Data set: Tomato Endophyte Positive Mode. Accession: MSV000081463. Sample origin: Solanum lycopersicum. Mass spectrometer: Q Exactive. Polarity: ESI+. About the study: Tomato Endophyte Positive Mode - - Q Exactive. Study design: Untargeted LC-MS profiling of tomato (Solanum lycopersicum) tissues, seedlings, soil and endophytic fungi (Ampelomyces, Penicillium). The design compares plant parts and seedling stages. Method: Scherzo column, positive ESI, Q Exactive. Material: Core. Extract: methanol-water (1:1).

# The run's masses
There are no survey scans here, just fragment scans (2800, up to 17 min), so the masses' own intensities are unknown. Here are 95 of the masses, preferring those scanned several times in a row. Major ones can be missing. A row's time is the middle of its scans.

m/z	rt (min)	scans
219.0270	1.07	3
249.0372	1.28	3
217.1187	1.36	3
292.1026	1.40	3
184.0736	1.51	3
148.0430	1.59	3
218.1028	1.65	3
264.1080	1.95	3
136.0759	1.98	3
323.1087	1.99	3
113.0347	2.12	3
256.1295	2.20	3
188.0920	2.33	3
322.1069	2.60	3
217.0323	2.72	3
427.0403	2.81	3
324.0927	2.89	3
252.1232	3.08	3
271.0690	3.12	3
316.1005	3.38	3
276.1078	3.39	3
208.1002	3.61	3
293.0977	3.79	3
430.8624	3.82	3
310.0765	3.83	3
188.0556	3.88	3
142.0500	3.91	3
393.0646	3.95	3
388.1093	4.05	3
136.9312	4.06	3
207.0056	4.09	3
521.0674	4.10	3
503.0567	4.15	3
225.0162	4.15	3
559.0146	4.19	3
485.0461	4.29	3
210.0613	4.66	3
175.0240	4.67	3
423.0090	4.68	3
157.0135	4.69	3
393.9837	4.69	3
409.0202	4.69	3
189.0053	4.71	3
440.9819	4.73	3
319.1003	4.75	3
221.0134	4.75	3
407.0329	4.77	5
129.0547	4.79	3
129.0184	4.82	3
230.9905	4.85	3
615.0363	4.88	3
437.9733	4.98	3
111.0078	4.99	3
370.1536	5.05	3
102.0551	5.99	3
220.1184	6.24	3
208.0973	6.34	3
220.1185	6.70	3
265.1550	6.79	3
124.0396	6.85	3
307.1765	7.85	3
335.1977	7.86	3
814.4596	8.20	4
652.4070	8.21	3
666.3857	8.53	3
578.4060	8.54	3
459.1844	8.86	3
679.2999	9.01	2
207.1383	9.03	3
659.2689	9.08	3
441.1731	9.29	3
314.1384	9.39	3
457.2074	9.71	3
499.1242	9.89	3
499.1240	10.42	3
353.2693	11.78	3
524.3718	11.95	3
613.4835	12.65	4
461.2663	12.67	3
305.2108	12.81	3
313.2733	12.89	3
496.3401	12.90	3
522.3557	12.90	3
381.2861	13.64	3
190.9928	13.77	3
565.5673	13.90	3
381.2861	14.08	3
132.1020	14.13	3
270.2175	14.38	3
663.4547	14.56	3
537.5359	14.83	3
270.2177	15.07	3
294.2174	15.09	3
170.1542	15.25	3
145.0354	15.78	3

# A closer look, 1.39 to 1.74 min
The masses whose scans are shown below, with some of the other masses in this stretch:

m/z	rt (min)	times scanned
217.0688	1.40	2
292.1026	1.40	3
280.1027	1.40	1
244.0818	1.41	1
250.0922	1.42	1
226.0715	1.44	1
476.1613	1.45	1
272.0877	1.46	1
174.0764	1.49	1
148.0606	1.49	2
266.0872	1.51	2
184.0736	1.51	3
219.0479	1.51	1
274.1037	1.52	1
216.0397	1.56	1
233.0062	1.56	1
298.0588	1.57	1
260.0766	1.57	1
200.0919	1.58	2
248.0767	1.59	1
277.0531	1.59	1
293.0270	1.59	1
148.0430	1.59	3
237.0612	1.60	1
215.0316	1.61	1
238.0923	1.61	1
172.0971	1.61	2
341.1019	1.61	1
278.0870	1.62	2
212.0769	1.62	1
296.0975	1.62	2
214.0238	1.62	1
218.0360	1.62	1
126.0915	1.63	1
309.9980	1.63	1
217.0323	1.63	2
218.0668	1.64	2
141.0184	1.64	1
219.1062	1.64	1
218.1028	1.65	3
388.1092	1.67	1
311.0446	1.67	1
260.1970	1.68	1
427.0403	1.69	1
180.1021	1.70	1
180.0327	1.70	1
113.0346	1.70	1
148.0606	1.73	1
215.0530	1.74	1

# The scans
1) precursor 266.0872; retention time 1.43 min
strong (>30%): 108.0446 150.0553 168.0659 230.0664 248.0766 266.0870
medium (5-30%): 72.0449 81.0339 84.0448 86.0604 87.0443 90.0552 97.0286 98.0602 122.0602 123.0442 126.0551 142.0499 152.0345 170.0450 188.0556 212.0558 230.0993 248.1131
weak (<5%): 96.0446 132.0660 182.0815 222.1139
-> C9H16NO8+; most likely C9H15NO8 as [M+H]+. No structure assigned.
Fragment ions: 266.0870: C9H16NO8+ (precursor) | 248.0766: C9H14NO7+ (H2O lost) | 230.0664: C9H12NO6+ (2 H2O lost) | 212.0558: C9H10NO5+ (3 H2O lost) | 188.0556: C7H10NO5+ (C2H6O3 lost) | 170.0450: C7H8NO4+ | 168.0659: C8H10NO3+ | 152.0345: C7H6NO3+ | 150.0553: C8H8NO2+ | 142.0499: C6H8NO3+ (C3H8O5 lost) | 132.0660: C5H10NO3+ (C4H6O5 lost) | 126.0551: C6H8NO2+ (C3H8O6 lost) | 123.0442: C7H7O2+ | 122.0602: C7H8NO+ | 108.0446: C6H6NO+ | 98.0602: C5H8NO+ (C4H8O7 lost) | 97.0286: C5H5O2+ (C4H11NO6 lost) | 96.0446: C5H6NO+ (C4H10O7 lost) | 90.0552: C3H8NO2+ (C6H8O6 lost) | 87.0443: C4H7O2+ (C5H9NO6 lost) | 86.0604: C4H8NO+ (C5H8O7 lost) | 84.0448: C4H6NO+ (C5H10O7 lost) | 81.0339: C5H5O+ (C4H11NO7 lost) | 72.0449: C3H6NO+ (C6H10O7 lost)

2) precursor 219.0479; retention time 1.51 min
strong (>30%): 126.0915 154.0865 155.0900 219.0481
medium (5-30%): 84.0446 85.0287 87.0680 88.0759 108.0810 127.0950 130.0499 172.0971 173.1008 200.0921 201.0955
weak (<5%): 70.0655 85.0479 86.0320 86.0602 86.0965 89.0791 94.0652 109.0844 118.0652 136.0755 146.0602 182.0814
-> Tentative composition C6H12NaO7+. This spectrum alone may not be enough to confirm it. Much of the strong signal is not assigned to this ion.

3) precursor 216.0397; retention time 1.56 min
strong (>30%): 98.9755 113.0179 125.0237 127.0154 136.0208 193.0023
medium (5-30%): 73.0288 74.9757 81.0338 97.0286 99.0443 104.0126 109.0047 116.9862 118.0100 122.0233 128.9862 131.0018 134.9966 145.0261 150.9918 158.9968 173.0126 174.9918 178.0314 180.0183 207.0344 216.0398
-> Neutral losses: 2 H2O to 180.0183. Fragments with one fitting formula: 125.0237 C6H5O3+, 97.0286 C5H5O2+, 81.0338 C5H5O+, 73.0288 C3H5O2+.

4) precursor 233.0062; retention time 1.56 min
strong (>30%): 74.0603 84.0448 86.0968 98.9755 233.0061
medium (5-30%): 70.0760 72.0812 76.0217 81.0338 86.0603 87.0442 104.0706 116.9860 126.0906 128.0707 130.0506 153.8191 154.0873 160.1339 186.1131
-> Fragments with one fitting formula: 84.0448 C4H6NO+, 81.0338 C5H5O+.

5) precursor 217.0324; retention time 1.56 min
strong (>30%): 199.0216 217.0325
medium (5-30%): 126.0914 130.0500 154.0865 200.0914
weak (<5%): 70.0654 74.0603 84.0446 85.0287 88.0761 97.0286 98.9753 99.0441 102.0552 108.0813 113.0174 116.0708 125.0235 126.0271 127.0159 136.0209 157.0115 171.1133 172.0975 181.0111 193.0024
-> C6H10NaO7+; most likely C6H10O7 as [M+Na]+. No structure assigned.

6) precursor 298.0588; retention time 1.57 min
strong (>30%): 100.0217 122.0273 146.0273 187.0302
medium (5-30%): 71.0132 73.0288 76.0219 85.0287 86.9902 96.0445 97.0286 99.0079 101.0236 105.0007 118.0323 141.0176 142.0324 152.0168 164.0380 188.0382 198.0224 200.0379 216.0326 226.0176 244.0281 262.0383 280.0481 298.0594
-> Tentative composition C9H16NO8S+.
Possible structures for C9H15NO8S [M+H]+ (probability): O=C(O)C(CS)NC1OC(C(=O)O)C(O)C(O)C1O (in silico) (0.08) | O=C(O)C(CS)NC(=O)C1OC(O)C(O)C(O)C1O (in silico) (0.03) | none of these (0.89)
Fragment ions: 298.0594: C9H16NO8S+ (precursor) | 280.0481: C9H14NO7S+ (H2O lost) | 262.0383: C9H12NO6S+ (2 H2O lost) | 244.0281: C9H10NO5S+ (3 H2O lost) | 226.0176: C9H8NO4S+ | 216.0326: C8H10NO4S+ | 200.0379: C8H10NO3S+ | 198.0224: C8H8NO3S+ | 188.0382: C7H10NO3S+ (C2H6O5 lost) | 187.0302: C7H9NO3S+• | 164.0380: C5H10NO3S+ (C4H6O5 lost) | 152.0168: C7H6NOS+ | 146.0273: C5H8NO2S+ (C4H8O6 lost) | 142.0324: C6H8NOS+ (C3H8O7 lost) | 141.0176: C6H5O4+ | 122.0273: C3H8NO2S+ (C6H8O6 lost) | 118.0323: C4H8NOS+ (C5H8O7 lost) | 105.0007: C3H5O2S+ (C6H11NO6 lost) | 100.0217: C4H6NS+ (C5H10O8 lost) | 99.0079: C4H3O3+ (C5H13NO5S lost) | 97.0286: C5H5O2+ | 96.0445: C5H6NO+ | 86.9902: C3H3OS+ | 85.0287: C4H5O2+ | 76.0219: C2H6NS+ | 73.0288: C3H5O2+ | 71.0132: C3H3O2+

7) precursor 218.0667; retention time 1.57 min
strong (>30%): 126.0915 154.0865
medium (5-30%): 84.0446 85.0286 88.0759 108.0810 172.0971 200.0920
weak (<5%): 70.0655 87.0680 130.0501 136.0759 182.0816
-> Ion formula C8H12NO6+; adduct and structure open. This scan alone may not settle the call.

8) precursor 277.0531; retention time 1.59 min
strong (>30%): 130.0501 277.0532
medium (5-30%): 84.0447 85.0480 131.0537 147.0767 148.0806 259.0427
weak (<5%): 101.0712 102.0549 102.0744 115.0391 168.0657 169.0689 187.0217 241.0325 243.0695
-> Ion formula C8H14NaO9+; adduct and structure open. This scan alone may not settle the call.

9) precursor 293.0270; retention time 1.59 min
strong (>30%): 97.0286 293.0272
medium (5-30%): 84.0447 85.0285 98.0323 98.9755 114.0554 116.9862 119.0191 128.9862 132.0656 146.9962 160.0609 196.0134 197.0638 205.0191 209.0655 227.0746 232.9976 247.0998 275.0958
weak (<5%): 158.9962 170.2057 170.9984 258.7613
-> Tentative composition C8H14KO9+. This ion alone may not settle the call.

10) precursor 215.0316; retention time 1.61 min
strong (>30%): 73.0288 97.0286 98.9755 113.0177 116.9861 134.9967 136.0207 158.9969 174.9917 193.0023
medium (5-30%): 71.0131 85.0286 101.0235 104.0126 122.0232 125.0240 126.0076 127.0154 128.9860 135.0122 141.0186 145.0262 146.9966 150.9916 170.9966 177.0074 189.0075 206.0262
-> Probably not a sample metabolite as such: calcium adduct ion, CaC4H12N2O4Na+.

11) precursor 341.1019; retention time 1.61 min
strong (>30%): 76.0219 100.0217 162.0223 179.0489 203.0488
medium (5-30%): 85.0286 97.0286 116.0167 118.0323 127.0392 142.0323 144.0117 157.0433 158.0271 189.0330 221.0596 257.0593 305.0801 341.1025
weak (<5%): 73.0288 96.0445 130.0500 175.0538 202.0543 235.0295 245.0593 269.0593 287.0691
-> C11H21N2O8S+; most likely C11H20N2O8S as [M+H]+. No structure assigned. Likely class: Carboxylic acids and derivatives.
Fragment ions: 341.1025: C11H21N2O8S+ (precursor) | 305.0801: C11H17N2O6S+ (2 H2O lost) | 257.0593: C10H13N2O4S+ | 221.0596: C7H13N2O4S+ (C4H8O4 lost) | 203.0488: C7H11N2O3S+ (C4H10O5 lost) | 189.0330: C6H9N2O3S+ (C5H12O5 lost) | 179.0489: C5H11N2O3S+ (C6H10O5 lost) | 162.0223: C5H8NO3S+ (C6H13NO5 lost) | 158.0271: C6H8NO2S+ (C5H13NO6 lost) | 157.0433: C6H9N2OS+ (C5H12O7 lost) | 144.0117: C5H6NO2S+ (C6H15NO6 lost) | 142.0323: C6H8NOS+ (C5H13NO7 lost) | 130.0500: C5H8NO3+ | 127.0392: C6H7O3+ | 118.0323: C4H8NOS+ | 116.0167: C4H6NOS+ | 100.0217: C4H6NS+ | 97.0286: C5H5O2+ | 85.0286: C4H5O2+ | 76.0219: C2H6NS+

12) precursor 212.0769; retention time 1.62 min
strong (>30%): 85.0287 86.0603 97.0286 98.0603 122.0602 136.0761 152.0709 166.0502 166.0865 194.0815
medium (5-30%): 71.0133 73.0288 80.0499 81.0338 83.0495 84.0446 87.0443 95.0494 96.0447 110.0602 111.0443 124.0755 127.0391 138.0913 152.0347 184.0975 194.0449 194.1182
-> Appears at about the same time as scan 5, and together they fit one molecule, C6H10O7, as [M+Na]+ there and [M+NH4]+ here. The ion is then C6H14NO7+.

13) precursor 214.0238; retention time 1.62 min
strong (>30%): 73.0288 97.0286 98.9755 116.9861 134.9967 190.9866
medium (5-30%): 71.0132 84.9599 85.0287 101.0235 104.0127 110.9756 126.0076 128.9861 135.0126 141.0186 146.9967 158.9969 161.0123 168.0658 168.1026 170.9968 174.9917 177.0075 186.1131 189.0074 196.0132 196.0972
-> Probably not a sample metabolite as such: calcium adduct ion, CaC4H11N2O4Na+.

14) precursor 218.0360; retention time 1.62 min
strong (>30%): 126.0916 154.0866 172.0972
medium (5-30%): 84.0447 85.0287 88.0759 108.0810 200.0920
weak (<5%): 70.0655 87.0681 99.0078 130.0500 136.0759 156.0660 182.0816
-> Tentative composition C6H10NaO7+. What was isolated is the M+1 isotope of that ion.

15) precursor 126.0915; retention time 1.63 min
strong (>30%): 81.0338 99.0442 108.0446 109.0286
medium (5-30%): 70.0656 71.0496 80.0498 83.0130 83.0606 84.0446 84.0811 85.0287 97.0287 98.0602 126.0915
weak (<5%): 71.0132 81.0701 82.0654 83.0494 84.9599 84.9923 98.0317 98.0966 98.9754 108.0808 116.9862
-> C7H12NO+; most likely C7H11NO as [M+H]+. No structure assigned.

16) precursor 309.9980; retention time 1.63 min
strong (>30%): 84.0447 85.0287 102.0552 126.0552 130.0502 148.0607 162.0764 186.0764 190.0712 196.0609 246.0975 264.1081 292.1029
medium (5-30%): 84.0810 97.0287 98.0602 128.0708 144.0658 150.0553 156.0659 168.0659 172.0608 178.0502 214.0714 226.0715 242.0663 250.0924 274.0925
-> Fragments with one fitting formula: 130.0502 C5H8NO3+, 126.0552 C6H8NO2+, 102.0552 C4H8NO2+, 98.0602 C5H8NO+, 97.0287 C5H5O2+, 85.0287 C4H5O2+, 84.0810 C5H10N+, 84.0447 C4H6NO+.

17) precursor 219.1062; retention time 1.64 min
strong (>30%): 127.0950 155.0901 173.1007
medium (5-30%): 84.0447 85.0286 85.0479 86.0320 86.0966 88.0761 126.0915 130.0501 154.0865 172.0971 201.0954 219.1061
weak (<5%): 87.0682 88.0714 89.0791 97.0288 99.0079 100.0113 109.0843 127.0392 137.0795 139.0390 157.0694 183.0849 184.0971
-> Ion formula C9H16NO5+; adduct and structure open. What was isolated is the M+1 isotope of that ion.

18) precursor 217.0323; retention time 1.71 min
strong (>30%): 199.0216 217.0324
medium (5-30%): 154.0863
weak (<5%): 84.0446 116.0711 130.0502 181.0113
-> [M+Na]+ of C6H10O7; a weak lead is 2,3,4,5-tetrahydroxy-6-oxohexanoic acid, O=CC(O)C(O)C(O)C(O)C(=O)O or something close to it.
Fragment ions: 217.0324: C6H10NaO7+ (precursor) | 199.0216: C6H8NaO6+ (H2O lost)

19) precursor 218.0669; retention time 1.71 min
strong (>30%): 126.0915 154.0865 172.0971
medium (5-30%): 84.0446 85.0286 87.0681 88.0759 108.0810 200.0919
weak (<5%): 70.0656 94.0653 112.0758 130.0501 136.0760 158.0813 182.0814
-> Ion formula C8H12NO6+; adduct and structure open. This scan alone may not settle the call.

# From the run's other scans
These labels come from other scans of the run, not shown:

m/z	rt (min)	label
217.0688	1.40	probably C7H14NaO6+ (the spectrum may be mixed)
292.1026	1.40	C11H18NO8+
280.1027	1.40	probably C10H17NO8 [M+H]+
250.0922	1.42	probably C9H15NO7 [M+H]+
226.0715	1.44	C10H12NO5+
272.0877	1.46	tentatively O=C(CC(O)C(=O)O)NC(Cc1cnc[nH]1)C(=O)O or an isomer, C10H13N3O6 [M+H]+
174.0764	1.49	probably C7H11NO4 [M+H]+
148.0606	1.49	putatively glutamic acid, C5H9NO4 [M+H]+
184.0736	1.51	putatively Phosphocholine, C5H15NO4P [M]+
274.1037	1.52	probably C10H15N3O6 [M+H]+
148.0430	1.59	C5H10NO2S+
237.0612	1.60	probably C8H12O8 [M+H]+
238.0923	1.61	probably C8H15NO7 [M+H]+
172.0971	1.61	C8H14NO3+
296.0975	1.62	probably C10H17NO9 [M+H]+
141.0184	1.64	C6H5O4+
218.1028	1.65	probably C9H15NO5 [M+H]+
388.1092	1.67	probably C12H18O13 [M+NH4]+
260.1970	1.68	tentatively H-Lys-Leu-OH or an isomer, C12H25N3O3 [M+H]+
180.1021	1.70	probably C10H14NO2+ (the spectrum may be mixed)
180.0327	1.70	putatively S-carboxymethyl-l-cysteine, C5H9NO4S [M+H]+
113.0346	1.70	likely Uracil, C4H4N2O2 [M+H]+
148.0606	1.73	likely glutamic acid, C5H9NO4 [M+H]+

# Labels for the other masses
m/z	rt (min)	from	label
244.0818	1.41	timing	probably [M+H-2H2O]+ of the molecule that gives 280.1027 (C10H17NO8)
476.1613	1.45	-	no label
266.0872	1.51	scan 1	probably C9H15NO8 [M+H]+
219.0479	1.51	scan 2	tentatively C6H12NaO7+ (the spectrum may be mixed)
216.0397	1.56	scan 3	no label
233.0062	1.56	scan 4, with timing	probably [M+K]+ of the molecule that gives 217.0323 (tentatively 2,3,4,5-tetrahydroxy-6-oxohexanoic acid or an isomer)
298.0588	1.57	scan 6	tentatively C9H16NO8S+
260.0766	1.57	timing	probably [M+H-2H2O]+ of the molecule that gives 296.0975 (C10H17NO9)
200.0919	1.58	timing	probably [M+H-H2O]+ of the molecule that gives 218.1028 (C9H15NO5)
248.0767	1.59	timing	probably [M+H-H2O]+ of the molecule that gives 266.0872 (C9H15NO8)
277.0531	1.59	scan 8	probably C8H14NaO9+
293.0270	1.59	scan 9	tentatively C8H14KO9+
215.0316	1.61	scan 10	probably a calcium adduct ion
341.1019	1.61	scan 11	probably C11H20N2O8S [M+H]+
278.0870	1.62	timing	probably [M+H-H2O]+ of the molecule that gives 296.0975 (C10H17NO9)
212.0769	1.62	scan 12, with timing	probably [M+NH4]+ of the molecule that gives 217.0323 (tentatively 2,3,4,5-tetrahydroxy-6-oxohexanoic acid or an isomer)
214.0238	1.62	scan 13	probably a calcium adduct ion
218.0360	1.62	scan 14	perhaps an isotope peak of C6H10NaO7+
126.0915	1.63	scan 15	probably C7H11NO [M+H]+
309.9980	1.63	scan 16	no label
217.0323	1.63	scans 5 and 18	tentatively 2,3,4,5-tetrahydroxy-6-oxohexanoic acid or an isomer, C6H10O7 [M+Na]+
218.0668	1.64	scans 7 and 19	probably C8H12NO6+
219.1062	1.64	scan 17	perhaps an isotope peak of C9H16NO5+
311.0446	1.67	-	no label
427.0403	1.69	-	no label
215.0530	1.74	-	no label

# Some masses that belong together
- At 1.40 min, 2 masses probably come from one molecule, C10H17NO8: 280.1027 [M+H]+ and 244.0818 [M+H-2H2O]+.
- At 1.51 min, 2 masses probably come from one molecule, C9H15NO8: 266.0872 [M+H]+ and 248.0767 [M+H-H2O]+.
- At 1.62 min, 3 masses probably come from one molecule, C10H17NO9: 296.0975 [M+H]+, 278.0870 [M+H-H2O]+ and 260.0766 [M+H-2H2O]+.
- At 1.63 min, 3 masses probably come from one molecule, tentatively 2,3,4,5-tetrahydroxy-6-oxohexanoic acid or an isomer (C6H10O7): 217.0323 [M+Na]+, 212.0769 [M+NH4]+ and 233.0062 [M+K]+.
- At 1.65 min, 2 masses probably come from one molecule, C9H15NO5: 218.1028 [M+H]+ and 200.0919 [M+H-H2O]+.